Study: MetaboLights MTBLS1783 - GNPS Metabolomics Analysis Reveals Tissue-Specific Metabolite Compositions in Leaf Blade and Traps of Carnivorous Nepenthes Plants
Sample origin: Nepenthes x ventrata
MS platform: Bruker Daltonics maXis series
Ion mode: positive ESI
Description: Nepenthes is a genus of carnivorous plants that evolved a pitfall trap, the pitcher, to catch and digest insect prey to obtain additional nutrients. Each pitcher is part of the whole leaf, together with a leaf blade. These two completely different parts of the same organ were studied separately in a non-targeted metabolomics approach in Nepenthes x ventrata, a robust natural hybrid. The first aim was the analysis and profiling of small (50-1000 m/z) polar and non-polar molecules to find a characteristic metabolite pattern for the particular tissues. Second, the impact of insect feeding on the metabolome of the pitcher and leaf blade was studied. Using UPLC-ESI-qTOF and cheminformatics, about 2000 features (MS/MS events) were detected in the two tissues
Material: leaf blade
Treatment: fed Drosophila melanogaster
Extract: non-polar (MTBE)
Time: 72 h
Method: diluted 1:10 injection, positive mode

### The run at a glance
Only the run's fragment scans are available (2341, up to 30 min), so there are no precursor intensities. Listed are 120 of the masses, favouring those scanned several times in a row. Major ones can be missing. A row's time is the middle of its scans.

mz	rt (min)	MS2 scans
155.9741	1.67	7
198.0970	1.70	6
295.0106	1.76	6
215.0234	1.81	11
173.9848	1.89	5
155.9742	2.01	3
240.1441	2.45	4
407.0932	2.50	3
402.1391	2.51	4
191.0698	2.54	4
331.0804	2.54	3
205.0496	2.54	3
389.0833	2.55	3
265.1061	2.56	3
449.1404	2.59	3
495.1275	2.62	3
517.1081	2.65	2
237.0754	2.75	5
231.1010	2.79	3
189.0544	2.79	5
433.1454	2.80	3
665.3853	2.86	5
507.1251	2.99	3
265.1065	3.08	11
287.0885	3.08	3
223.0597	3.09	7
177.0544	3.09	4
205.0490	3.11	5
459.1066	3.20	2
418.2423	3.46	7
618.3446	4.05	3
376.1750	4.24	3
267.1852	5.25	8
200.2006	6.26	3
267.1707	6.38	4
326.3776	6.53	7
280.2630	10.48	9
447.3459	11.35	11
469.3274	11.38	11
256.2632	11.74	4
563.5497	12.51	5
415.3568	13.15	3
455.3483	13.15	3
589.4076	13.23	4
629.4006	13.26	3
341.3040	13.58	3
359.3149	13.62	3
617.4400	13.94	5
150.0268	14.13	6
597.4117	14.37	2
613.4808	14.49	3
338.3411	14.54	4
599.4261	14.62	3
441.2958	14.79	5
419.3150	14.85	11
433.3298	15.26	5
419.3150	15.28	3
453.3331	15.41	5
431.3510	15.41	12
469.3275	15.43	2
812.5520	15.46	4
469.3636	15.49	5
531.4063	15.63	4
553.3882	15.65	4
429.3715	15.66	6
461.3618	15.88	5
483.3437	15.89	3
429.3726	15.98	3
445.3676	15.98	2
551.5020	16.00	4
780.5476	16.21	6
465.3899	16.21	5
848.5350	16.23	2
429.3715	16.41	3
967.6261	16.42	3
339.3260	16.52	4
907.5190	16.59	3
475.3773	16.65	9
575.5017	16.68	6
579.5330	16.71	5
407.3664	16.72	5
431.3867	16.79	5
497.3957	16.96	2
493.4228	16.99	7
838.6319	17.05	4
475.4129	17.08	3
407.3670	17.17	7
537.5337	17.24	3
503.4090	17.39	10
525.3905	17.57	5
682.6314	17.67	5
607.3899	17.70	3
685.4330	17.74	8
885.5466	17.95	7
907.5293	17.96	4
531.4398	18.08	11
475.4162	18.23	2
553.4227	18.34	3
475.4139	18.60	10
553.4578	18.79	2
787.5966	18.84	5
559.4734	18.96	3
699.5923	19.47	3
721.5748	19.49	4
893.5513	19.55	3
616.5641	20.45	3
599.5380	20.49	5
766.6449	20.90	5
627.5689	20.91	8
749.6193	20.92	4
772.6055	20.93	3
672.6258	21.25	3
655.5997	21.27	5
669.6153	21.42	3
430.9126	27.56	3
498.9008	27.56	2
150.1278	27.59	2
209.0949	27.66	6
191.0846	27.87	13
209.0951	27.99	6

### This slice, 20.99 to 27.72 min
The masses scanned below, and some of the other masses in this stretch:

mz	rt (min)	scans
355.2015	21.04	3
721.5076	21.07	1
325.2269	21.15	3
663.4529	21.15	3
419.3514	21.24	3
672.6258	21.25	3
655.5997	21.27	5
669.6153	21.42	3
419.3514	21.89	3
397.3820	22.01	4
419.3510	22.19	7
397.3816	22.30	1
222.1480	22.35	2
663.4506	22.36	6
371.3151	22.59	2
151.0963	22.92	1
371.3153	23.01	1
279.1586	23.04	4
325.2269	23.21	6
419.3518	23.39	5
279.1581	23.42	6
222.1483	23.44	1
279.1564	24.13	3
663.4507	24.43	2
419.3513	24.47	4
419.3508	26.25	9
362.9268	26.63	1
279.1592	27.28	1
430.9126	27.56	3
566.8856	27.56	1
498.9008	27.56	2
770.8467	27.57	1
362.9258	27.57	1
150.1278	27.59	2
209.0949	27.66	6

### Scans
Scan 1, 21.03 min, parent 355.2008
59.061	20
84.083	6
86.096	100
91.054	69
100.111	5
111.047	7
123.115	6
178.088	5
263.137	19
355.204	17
Low-mass fragments fit 91.054 C7H7+, 86.096 C5H12N+, 59.061 C2H7N2+. Candidate ion formulas, none certain: C21H27N2O3+ 0.38.

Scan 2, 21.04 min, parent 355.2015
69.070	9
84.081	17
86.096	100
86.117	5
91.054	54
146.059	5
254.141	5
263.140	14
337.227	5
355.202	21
Low-mass fragments fit 91.054 C7H7+, 86.096 C5H12N+, 84.081 C5H10N+, 69.070 C5H9+. Candidate ion formulas, none certain: C21H27N2O3+ 0.41.

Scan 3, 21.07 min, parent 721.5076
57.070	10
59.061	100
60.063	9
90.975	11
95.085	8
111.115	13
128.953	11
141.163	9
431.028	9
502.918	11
Low-mass fragments fit 95.085 C7H11+, 59.061 C2H7N2+, 57.070 C4H9+.

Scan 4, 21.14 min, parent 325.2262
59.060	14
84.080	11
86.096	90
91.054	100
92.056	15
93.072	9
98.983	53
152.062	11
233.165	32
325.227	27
[M]+ of C21H29N2O, probably Denatonium, CC[N+](CC)(CC(=O)Nc1c(C)cccc1C)Cc1ccccc1. Estimated probability 0.86.
Chance of each structure for C21H29N2O [M]+:
- Denatonium, CC[N+](CC)(CC(=O)Nc1c(C)cccc1C)Cc1ccccc1, p=0.86
- not listed, p=0.14
Fragment ions:
- m/z 59.060 C2H7N2+
- m/z 86.096 C5H12N+
- m/z 91.054 C7H7+ benzyl/tropylium
- m/z 152.062 C12H8+•
- m/z 233.165 C14H21N2O+ (loss of C7H8)
- m/z 325.227 precursor

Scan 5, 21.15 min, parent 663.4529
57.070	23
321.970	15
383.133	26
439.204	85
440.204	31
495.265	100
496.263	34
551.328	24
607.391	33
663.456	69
[M+H]+ of C42H63O4P; a weak lead is Tris(2,4-di-tert-butylphenyl)phosphate, CC(C)(C)c1ccc(OP(=O)(Oc2ccc(C(C)(C)C)cc2C(C)(C)C)Oc2ccc(C(C)(C)C)cc2C(C)(C)C)c(C(C)(C)C)c1 or something close to it. Estimated probability 0.58.
Chance of each structure for C42H63O4P [M+H]+:
- Tris(2,4-di-tert-butylphenyl)phosphate, CC(C)(C)c1ccc(OP(=O)(Oc2ccc(C(C)(C)C)cc2C(C)(C)C)Oc2ccc(C(C)(C)C)cc2C(C)(C)C)c(C(C)(C)C)c1, p=0.22
- CC(C)(C)c1cc(OP(=O)(Oc2ccc(C(C)(C)C)cc2C(C)(C)C)Oc2ccc(C(C)(C)C)cc2C(C)(C)C)cc(C(C)(C)C)c1, p=0.05
- tris(2,5-ditert-butylphenyl) phosphate, CC(C)(C)c1ccc(C(C)(C)C)c(OP(=O)(Oc2cc(C(C)(C)C)ccc2C(C)(C)C)Oc2cc(C(C)(C)C)ccc2C(C)(C)C)c1, p=0.05
- tris(2,6-ditert-butylphenyl) phosphate, CC(C)(C)c1cccc(C(C)(C)C)c1OP(=O)(Oc1c(C(C)(C)C)cccc1C(C)(C)C)Oc1c(C(C)(C)C)cccc1C(C)(C)C, p=0.04
- tris(2,3-ditert-butylphenyl) phosphate, CC(C)(C)c1cccc(OP(=O)(Oc2cccc(C(C)(C)C)c2C(C)(C)C)Oc2cccc(C(C)(C)C)c2C(C)(C)C)c1C(C)(C)C, p=0.04
- not listed, p=0.60
Fragment ions:
- m/z 57.070 C4H9+
- m/z 439.204 C26H32O4P+
- m/z 495.265 C30H40O4P+
- m/z 551.328 C34H48O4P+
- m/z 607.391 C38H56O4P+ (loss of C4H8)
- m/z 663.456 precursor

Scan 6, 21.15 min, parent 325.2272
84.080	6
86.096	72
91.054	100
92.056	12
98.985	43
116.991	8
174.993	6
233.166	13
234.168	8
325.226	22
[M]+ of C21H29N2O, probably Denatonium, CC[N+](CC)(CC(=O)Nc1c(C)cccc1C)Cc1ccccc1. Estimated probability 0.84. Likely class: Carboxylic acids and derivatives. A better scan would help confirm this.
Chance of each structure for C21H29N2O [M]+:
- Denatonium, CC[N+](CC)(CC(=O)Nc1c(C)cccc1C)Cc1ccccc1, p=0.84
- not listed, p=0.16
Fragment ions:
- m/z 86.096 C5H12N+
- m/z 91.054 C7H7+ benzyl/tropylium
- m/z 325.226 precursor

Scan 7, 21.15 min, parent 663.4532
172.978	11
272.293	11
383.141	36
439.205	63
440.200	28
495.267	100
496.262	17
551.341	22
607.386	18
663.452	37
Ion C42H64O4P+, likely [M+H]+ of C42H63O4P; structure open.

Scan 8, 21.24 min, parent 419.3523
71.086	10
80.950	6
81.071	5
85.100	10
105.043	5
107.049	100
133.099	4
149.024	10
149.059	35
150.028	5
Ion C27H47O3+, likely [M+H]+ of C27H46O3; structure open. Estimated probability 0.95.
Chance of each structure for C27H46O3 [M+H]+:
- octadecyl 3-(4-hydroxyphenyl)propanoate, CCCCCCCCCCCCCCCCCCOC(=O)CCc1ccc(O)cc1, p=0.34
- 3-(4-octadecoxyphenyl)propanoic acid, CCCCCCCCCCCCCCCCCCOc1ccc(CCC(=O)O)cc1, p=0.04
- not listed, p=0.62
Fragment ions:
- m/z 71.086 C5H11+
- m/z 81.071 C6H9+
- m/z 85.100 C6H13+
- m/z 107.049 C7H7O+
- m/z 149.059 C9H9O2+

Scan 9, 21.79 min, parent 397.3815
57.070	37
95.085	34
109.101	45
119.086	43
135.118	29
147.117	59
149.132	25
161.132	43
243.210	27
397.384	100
The ion is C29H49+. Estimated probability 0.96. Likely class: Steroids and steroid derivatives.
Fragment ions:
- m/z 57.070 C4H9+
- m/z 95.085 C7H11+
- m/z 109.101 C8H13+
- m/z 119.086 C9H11+
- m/z 147.117 C11H15+
- m/z 149.132 C11H17+
- m/z 161.132 C12H17+
- m/z 243.210 C18H27+

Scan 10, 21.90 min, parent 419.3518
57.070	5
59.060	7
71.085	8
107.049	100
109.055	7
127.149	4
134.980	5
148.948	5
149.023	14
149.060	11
Ion C27H47O3+, likely [M+H]+ of C27H46O3; structure open. Estimated probability 0.95.
Chance of each structure for C27H46O3 [M+H]+:
- octadecyl 3-(4-hydroxyphenyl)propanoate, CCCCCCCCCCCCCCCCCCOC(=O)CCc1ccc(O)cc1, p=0.34
- 3-(4-octadecoxyphenyl)propanoic acid, CCCCCCCCCCCCCCCCCCOc1ccc(CCC(=O)O)cc1, p=0.04
- not listed, p=0.62
Fragment ions:
- m/z 57.070 C4H9+
- m/z 71.085 C5H11+
- m/z 107.049 C7H7O+
- m/z 127.149 C9H19+
- m/z 149.060 C9H9O2+

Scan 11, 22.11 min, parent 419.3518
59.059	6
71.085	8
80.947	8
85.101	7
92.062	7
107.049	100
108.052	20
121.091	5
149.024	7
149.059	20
Ion C27H47O3+, likely [M+H]+ of C27H46O3; structure open. Estimated probability 0.94.
Chance of each structure for C27H46O3 [M+H]+:
- octadecyl 3-(4-hydroxyphenyl)propanoate, CCCCCCCCCCCCCCCCCCOC(=O)CCc1ccc(O)cc1, p=0.34
- 3-(4-octadecoxyphenyl)propanoic acid, CCCCCCCCCCCCCCCCCCOc1ccc(CCC(=O)O)cc1, p=0.04
- not listed, p=0.62
Fragment ions:
- m/z 71.085 C5H11+
- m/z 85.101 C6H13+
- m/z 107.049 C7H7O+
- m/z 149.059 C9H9O2+

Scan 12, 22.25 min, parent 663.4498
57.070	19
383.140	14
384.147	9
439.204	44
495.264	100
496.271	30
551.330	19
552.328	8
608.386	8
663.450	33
Level 3: C42H63O4P | [M+H]+ | Tris(2,4-di-tert-butylphenyl)phosphate or isomer | CC(C)(C)c1ccc(OP(=O)(Oc2ccc(C(C)(C)C)cc2C(C)(C)C)Oc2ccc(C(C)(C)C)cc2C(C)(C)C)c(C(C)(C)C)c1.
Fragment ions:
- m/z 383.140 C22H24O4P+
- m/z 439.204 C26H32O4P+
- m/z 495.264 C30H40O4P+
- m/z 496.271 C30H41O4P+•
- m/z 663.450 precursor

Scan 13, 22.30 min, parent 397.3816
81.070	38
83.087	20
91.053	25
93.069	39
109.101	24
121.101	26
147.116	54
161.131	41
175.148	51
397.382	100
Low-mass fragments fit 121.101 C9H13+, 109.101 C8H13+, 93.069 C7H9+, 81.070 C6H9+.

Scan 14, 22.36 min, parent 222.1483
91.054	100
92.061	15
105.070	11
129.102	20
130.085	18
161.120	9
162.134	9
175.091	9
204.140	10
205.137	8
The ion is C13H20NO2+. Estimated probability 0.99.
Fragment ions:
- m/z 91.054 C7H7+
- m/z 105.070 C8H9+

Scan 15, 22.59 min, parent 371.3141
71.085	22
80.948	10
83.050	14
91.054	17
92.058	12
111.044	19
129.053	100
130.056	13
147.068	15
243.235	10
The ion is C22H43O4+. Estimated probability 0.97.
Fragment ions:
- m/z 71.085 C5H11+
- m/z 91.054 C7H7+
- m/z 111.044 C6H7O2+
- m/z 129.053 C6H9O3+

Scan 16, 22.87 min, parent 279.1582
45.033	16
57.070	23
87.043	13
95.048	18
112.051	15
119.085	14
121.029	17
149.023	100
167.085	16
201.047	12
The ion is C16H23O4+. Estimated probability 1.00. Likely class: Benzene and substituted derivatives.
Chance of each structure for C16H22O4 [M+H]+:
- Dibutyl phthalate, CCCCOC(=O)c1ccccc1C(=O)OCCCC, p=0.26
- Diisobutyl phthalate, CC(C)COC(=O)c1ccccc1C(=O)OCC(C)C, p=0.10
- 2-Methyl butyl propyl phthalate, CCCOC(=O)c1ccccc1C(=O)OCC(C)CC, p=0.07
- Octyl hydrogen phthalate, CCCCCCCCOC(=O)c1ccccc1C(=O)O, p=0.06
- not listed, p=0.51
Fragment ions:
- m/z 45.033 C2H5O+
- m/z 57.070 C4H9+
- m/z 95.048 C6H7O+
- m/z 119.085 C9H11+
- m/z 121.029 C7H5O2+
- m/z 149.023 C8H5O3+
- m/z 167.085 C13H11+

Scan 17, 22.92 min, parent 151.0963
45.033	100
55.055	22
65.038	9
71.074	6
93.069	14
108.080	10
Ion C6H15O4+, likely [M+H]+ of C6H14O4; structure open. Estimated probability 0.96.
Chance of each structure for C6H14O4 [M+H]+:
- Triethylene glycol, OCCOCCOCCO, p=0.31
- not listed, p=0.69
Fragment ions:
- m/z 45.033 C2H5O+
- m/z 55.055 C4H7+
- m/z 65.038 C5H5+

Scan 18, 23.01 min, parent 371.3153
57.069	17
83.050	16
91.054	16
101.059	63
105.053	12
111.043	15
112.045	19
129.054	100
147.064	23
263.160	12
The ion is C22H43O4+. Estimated probability 0.98.
Fragment ions:
- m/z 57.069 C4H9+
- m/z 91.054 C7H7+
- m/z 101.059 C5H9O2+
- m/z 111.043 C6H7O2+
- m/z 129.054 C6H9O3+

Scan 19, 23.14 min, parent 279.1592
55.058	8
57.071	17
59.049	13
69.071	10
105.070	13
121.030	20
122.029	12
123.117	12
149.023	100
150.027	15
The ion is C16H23O4+. Estimated probability 0.95.
Chance of each structure for C16H22O4 [M+H]+:
- Dibutyl phthalate, CCCCOC(=O)c1ccccc1C(=O)OCCCC, p=0.26
- Diisobutyl phthalate, CC(C)COC(=O)c1ccccc1C(=O)OCC(C)C, p=0.07
- MEHP, CCCCC(CC)COC(=O)c1ccccc1C(=O)O, p=0.03
- not listed, p=0.64
Fragment ions:
- m/z 59.049 C3H7O+
- m/z 105.070 C8H9+
- m/z 123.117 C9H15+
- m/z 149.023 C8H5O3+

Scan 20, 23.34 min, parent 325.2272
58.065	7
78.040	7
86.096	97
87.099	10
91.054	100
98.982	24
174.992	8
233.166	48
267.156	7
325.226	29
[M]+ of C21H29N2O: Denatonium, CC[N+](CC)(CC(=O)Nc1c(C)cccc1C)Cc1ccccc1, or an isomer much like it. Estimated probability 0.91.
Chance of each structure for C21H29N2O [M]+:
- Denatonium, CC[N+](CC)(CC(=O)Nc1c(C)cccc1C)Cc1ccccc1, p=0.43
- not listed, p=0.57
Fragment ions:
- m/z 58.065 C3H8N+
- m/z 86.096 C5H12N+
- m/z 91.054 C7H7+
- m/z 325.226 precursor

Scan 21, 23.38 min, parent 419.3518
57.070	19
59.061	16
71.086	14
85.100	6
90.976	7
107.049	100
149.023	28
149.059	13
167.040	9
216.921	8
Ion C27H47O3+, likely [M+H]+ of C27H46O3; structure open. Estimated probability 0.95.
Chance of each structure for C27H46O3 [M+H]+:
- octadecyl 3-(4-hydroxyphenyl)propanoate, CCCCCCCCCCCCCCCCCCOC(=O)CCc1ccc(O)cc1, p=0.34
- 3-(4-octadecoxyphenyl)propanoic acid, CCCCCCCCCCCCCCCCCCOc1ccc(CCC(=O)O)cc1, p=0.04
- not listed, p=0.62
Fragment ions:
- m/z 57.070 C4H9+
- m/z 71.086 C5H11+
- m/z 107.049 C7H7O+
- m/z 149.059 C9H9O2+

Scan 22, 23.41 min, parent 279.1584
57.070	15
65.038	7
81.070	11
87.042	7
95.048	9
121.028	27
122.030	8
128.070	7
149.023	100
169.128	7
Ion C16H23O4+, likely [M+H]+ of C16H22O4; structure open. Estimated probability 0.94.
Fragment ions:
- m/z 57.070 C4H9+
- m/z 65.038 C5H5+
- m/z 81.070 C6H9+
- m/z 121.028 C7H5O2+
- m/z 149.023 C8H5O3+

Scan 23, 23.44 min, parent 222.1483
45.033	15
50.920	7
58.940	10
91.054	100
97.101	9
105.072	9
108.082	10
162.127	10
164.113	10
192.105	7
The ion is C13H20NO2+. Estimated probability 0.99.
Fragment ions:
- m/z 45.033 C2H5O+
- m/z 91.054 C7H7+
- m/z 97.101 C7H13+
- m/z 162.127 C11H16N+ (loss of C2H4O2)

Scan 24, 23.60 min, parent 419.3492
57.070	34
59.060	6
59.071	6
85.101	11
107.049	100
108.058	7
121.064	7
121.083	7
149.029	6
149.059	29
Ion C27H47O3+, likely [M+H]+ of C27H46O3; structure open. Estimated probability 0.92.
Chance of each structure for C27H46O3 [M+H]+:
- octadecyl 3-(4-hydroxyphenyl)propanoate, CCCCCCCCCCCCCCCCCCOC(=O)CCc1ccc(O)cc1, p=0.20
- octadecyl 3-(2-hydroxyphenyl)propanoate, CCCCCCCCCCCCCCCCCCOC(=O)CCc1ccccc1O, p=0.12
- decyl 3-(3,5-ditert-butyl-4-hydroxyphenyl)propanoate, CCCCCCCCCCOC(=O)CCc1cc(C(C)(C)C)c(O)c(C(C)(C)C)c1, p=0.04
- 3-(4-octadecoxyphenyl)propanoic acid, CCCCCCCCCCCCCCCCCCOc1ccc(CCC(=O)O)cc1, p=0.03
- not listed, p=0.61
Fragment ions:
- m/z 57.070 C4H9+
- m/z 85.101 C6H13+
- m/z 107.049 C7H7O+
- m/z 121.064 C8H9O+
- m/z 149.059 C9H9O2+

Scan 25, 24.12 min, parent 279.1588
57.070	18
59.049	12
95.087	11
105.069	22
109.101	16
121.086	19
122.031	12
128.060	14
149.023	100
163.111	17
The ion is C16H23O4+. Estimated probability 0.98.
Chance of each structure for C16H22O4 [M+H]+:
- Diisobutyl phthalate, CC(C)COC(=O)c1ccccc1C(=O)OCC(C)C, p=0.07
- Octyl hydrogen phthalate, CCCCCCCCOC(=O)c1ccccc1C(=O)O, p=0.05
- Dibutyl phthalate, CCCCOC(=O)c1ccccc1C(=O)OCCCC, p=0.05
- not listed, p=0.83
Fragment ions:
- m/z 57.070 C4H9+
- m/z 59.049 C3H7O+
- m/z 105.069 C8H9+
- m/z 109.101 C8H13+
- m/z 121.086 C5H13O3+
- m/z 149.023 C8H5O3+
- m/z 163.111 C11H15O+

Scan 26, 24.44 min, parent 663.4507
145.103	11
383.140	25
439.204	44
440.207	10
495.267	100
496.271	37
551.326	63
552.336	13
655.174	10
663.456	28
Tentative: Tris(2,4-di-tert-butylphenyl)phosphate (C42H63O4P, [M+H]+), c1c(C(C)(C)C)ccc(OP(=O)(Oc2ccc(C(C)(C)C)cc2C(C)(C)C)Oc2ccc(C(C)(C)C)cc2C(C)(C)C)c1C(C)(C)C, or a close isomer.
Fragment ions:
- m/z 383.140 C22H24O4P+
- m/z 439.204 C26H32O4P+
- m/z 495.267 C30H40O4P+
- m/z 551.326 C34H48O4P+
- m/z 552.336 C34H49O4P+•
- m/z 663.456 precursor

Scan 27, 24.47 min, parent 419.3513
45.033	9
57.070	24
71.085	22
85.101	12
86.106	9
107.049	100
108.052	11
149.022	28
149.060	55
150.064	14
Ion C27H47O3+, likely [M+H]+ of C27H46O3; structure open. Estimated probability 0.95.
Chance of each structure for C27H46O3 [M+H]+:
- octadecyl 3-(4-hydroxyphenyl)propanoate, CCCCCCCCCCCCCCCCCCOC(=O)CCc1ccc(O)cc1, p=0.34
- 3-(4-octadecoxyphenyl)propanoic acid, CCCCCCCCCCCCCCCCCCOc1ccc(CCC(=O)O)cc1, p=0.04
- not listed, p=0.62
Fragment ions:
- m/z 45.033 C2H5O+
- m/z 57.070 C4H9+
- m/z 71.085 C5H11+
- m/z 85.101 C6H13+
- m/z 107.049 C7H7O+
- m/z 149.060 C9H9O2+

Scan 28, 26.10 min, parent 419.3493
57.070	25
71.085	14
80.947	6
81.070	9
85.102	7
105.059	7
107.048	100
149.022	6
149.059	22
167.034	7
Ion C27H47O3+, likely [M+H]+ of C27H46O3; structure open. Estimated probability 0.95. Likely class: Fatty Acyls.
Chance of each structure for C27H46O3 [M+H]+:
- octadecyl 3-(4-hydroxyphenyl)propanoate, CCCCCCCCCCCCCCCCCCOC(=O)CCc1ccc(O)cc1, p=0.23
- not listed, p=0.77
Fragment ions:
- m/z 57.070 C4H9+
- m/z 71.085 C5H11+
- m/z 81.070 C6H9+
- m/z 85.102 C6H13+
- m/z 107.048 C7H7O+
- m/z 149.059 C9H9O2+

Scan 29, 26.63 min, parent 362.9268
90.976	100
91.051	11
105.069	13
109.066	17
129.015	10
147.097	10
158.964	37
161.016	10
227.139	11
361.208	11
Likely salt cluster ion. A better scan would help confirm this. Estimated probability 0.75.

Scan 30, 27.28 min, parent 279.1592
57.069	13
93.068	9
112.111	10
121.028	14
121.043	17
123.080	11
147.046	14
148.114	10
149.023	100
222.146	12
The ion is C16H23O4+. Estimated probability 0.98.
Chance of each structure for C16H22O4 [M+H]+:
- Dibutyl phthalate, CCCCOC(=O)c1ccccc1C(=O)OCCCC, p=0.22
- Diisobutyl phthalate, CC(C)COC(=O)c1ccccc1C(=O)OCC(C)C, p=0.07
- Octyl hydrogen phthalate, CCCCCCCCOC(=O)c1ccccc1C(=O)O, p=0.06
- not listed, p=0.65
Fragment ions:
- m/z 121.028 C7H5O2+
- m/z 123.080 C8H11O+
- m/z 149.023 C8H5O3+

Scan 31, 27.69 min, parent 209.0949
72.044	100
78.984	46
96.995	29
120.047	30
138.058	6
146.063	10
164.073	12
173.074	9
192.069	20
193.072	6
Ion C7H17N2O3S+, likely [M+H]+ of C7H16N2O3S; structure open. Estimated probability 0.94.
Fragment ions:
- m/z 72.044 C3H6NO+
- m/z 78.984 CH3O2S+
- m/z 96.995 CH5O3S+
- m/z 120.047 C4H10NOS+ (loss of C3H7NO2)
- m/z 138.058 C4H12NO2S+ (loss of C3H5NO)
- m/z 146.063 C6H12NOS+ (loss of CH5NO2)
- m/z 164.073 C6H14NO2S+ (loss of CH3NO)
- m/z 173.074 C7H13N2OS+ (loss of 2 H2O)
- m/z 192.069 C7H14NO3S+ (loss of NH3)

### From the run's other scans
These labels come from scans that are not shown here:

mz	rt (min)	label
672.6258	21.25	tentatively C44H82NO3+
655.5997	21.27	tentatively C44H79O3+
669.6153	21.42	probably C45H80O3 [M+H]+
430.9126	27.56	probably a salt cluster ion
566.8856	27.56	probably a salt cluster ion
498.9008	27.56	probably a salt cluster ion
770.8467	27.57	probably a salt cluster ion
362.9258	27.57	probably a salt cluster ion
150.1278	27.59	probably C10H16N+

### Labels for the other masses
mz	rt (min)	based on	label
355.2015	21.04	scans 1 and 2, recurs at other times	unlabelled (perhaps background, or a peak's tail)
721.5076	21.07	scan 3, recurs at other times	unlabelled (perhaps background, or a peak's tail)
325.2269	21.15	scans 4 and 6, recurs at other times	likely Denatonium, C21H29N2O [M]+, usually a lab contaminant (perhaps background, or a peak's tail)
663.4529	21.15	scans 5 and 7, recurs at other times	tentatively Tris(2,4-di-tert-butylphenyl)phosphate or an isomer, C42H63O4P [M+H]+, usually a lab contaminant (perhaps background, or a peak's tail)
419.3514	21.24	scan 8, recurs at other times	probably C27H46O3 [M+H]+ (perhaps background, or a peak's tail)
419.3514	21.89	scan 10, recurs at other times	probably C27H46O3 [M+H]+ (perhaps background, or a peak's tail)
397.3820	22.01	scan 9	C29H49+
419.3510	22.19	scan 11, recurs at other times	probably C27H46O3 [M+H]+ (perhaps background, or a peak's tail)
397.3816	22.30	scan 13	unlabelled
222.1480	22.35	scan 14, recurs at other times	C13H20NO2+ (perhaps background, or a peak's tail)
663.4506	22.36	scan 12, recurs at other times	tentatively Tris(2,4-di-tert-butylphenyl)phosphate or an isomer, C42H63O4P [M+H]+, usually a lab contaminant (perhaps background, or a peak's tail)
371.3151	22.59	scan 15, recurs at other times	C22H43O4+ (perhaps background, or a peak's tail)
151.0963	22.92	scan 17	probably C6H14O4 [M+H]+
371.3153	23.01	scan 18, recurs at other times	C22H43O4+ (perhaps background, or a peak's tail)
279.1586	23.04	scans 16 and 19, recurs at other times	C16H23O4+ (perhaps background, or a peak's tail)
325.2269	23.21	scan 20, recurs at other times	Denatonium or an isomer, C21H29N2O [M]+, usually a lab contaminant (perhaps background, or a peak's tail)
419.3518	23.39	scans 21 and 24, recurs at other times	probably C27H46O3 [M+H]+ (perhaps background, or a peak's tail)
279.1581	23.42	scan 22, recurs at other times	probably C16H22O4 [M+H]+ (perhaps background, or a peak's tail)
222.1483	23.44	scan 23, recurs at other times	C13H20NO2+ (perhaps background, or a peak's tail)
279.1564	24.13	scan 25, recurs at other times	C16H23O4+ (perhaps background, or a peak's tail)
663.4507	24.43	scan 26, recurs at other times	tentatively Tris(2,4-di-tert-butylphenyl)phosphate or an isomer, C42H63O4P [M+H]+, usually a lab contaminant (perhaps background, or a peak's tail)
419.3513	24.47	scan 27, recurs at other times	probably C27H46O3 [M+H]+ (perhaps background, or a peak's tail)
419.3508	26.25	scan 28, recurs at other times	probably C27H46O3 [M+H]+ (perhaps background, or a peak's tail)
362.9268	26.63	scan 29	probably a salt cluster ion
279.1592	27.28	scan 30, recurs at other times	C16H23O4+ (perhaps background, or a peak's tail)
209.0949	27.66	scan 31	probably C7H16N2O3S [M+H]+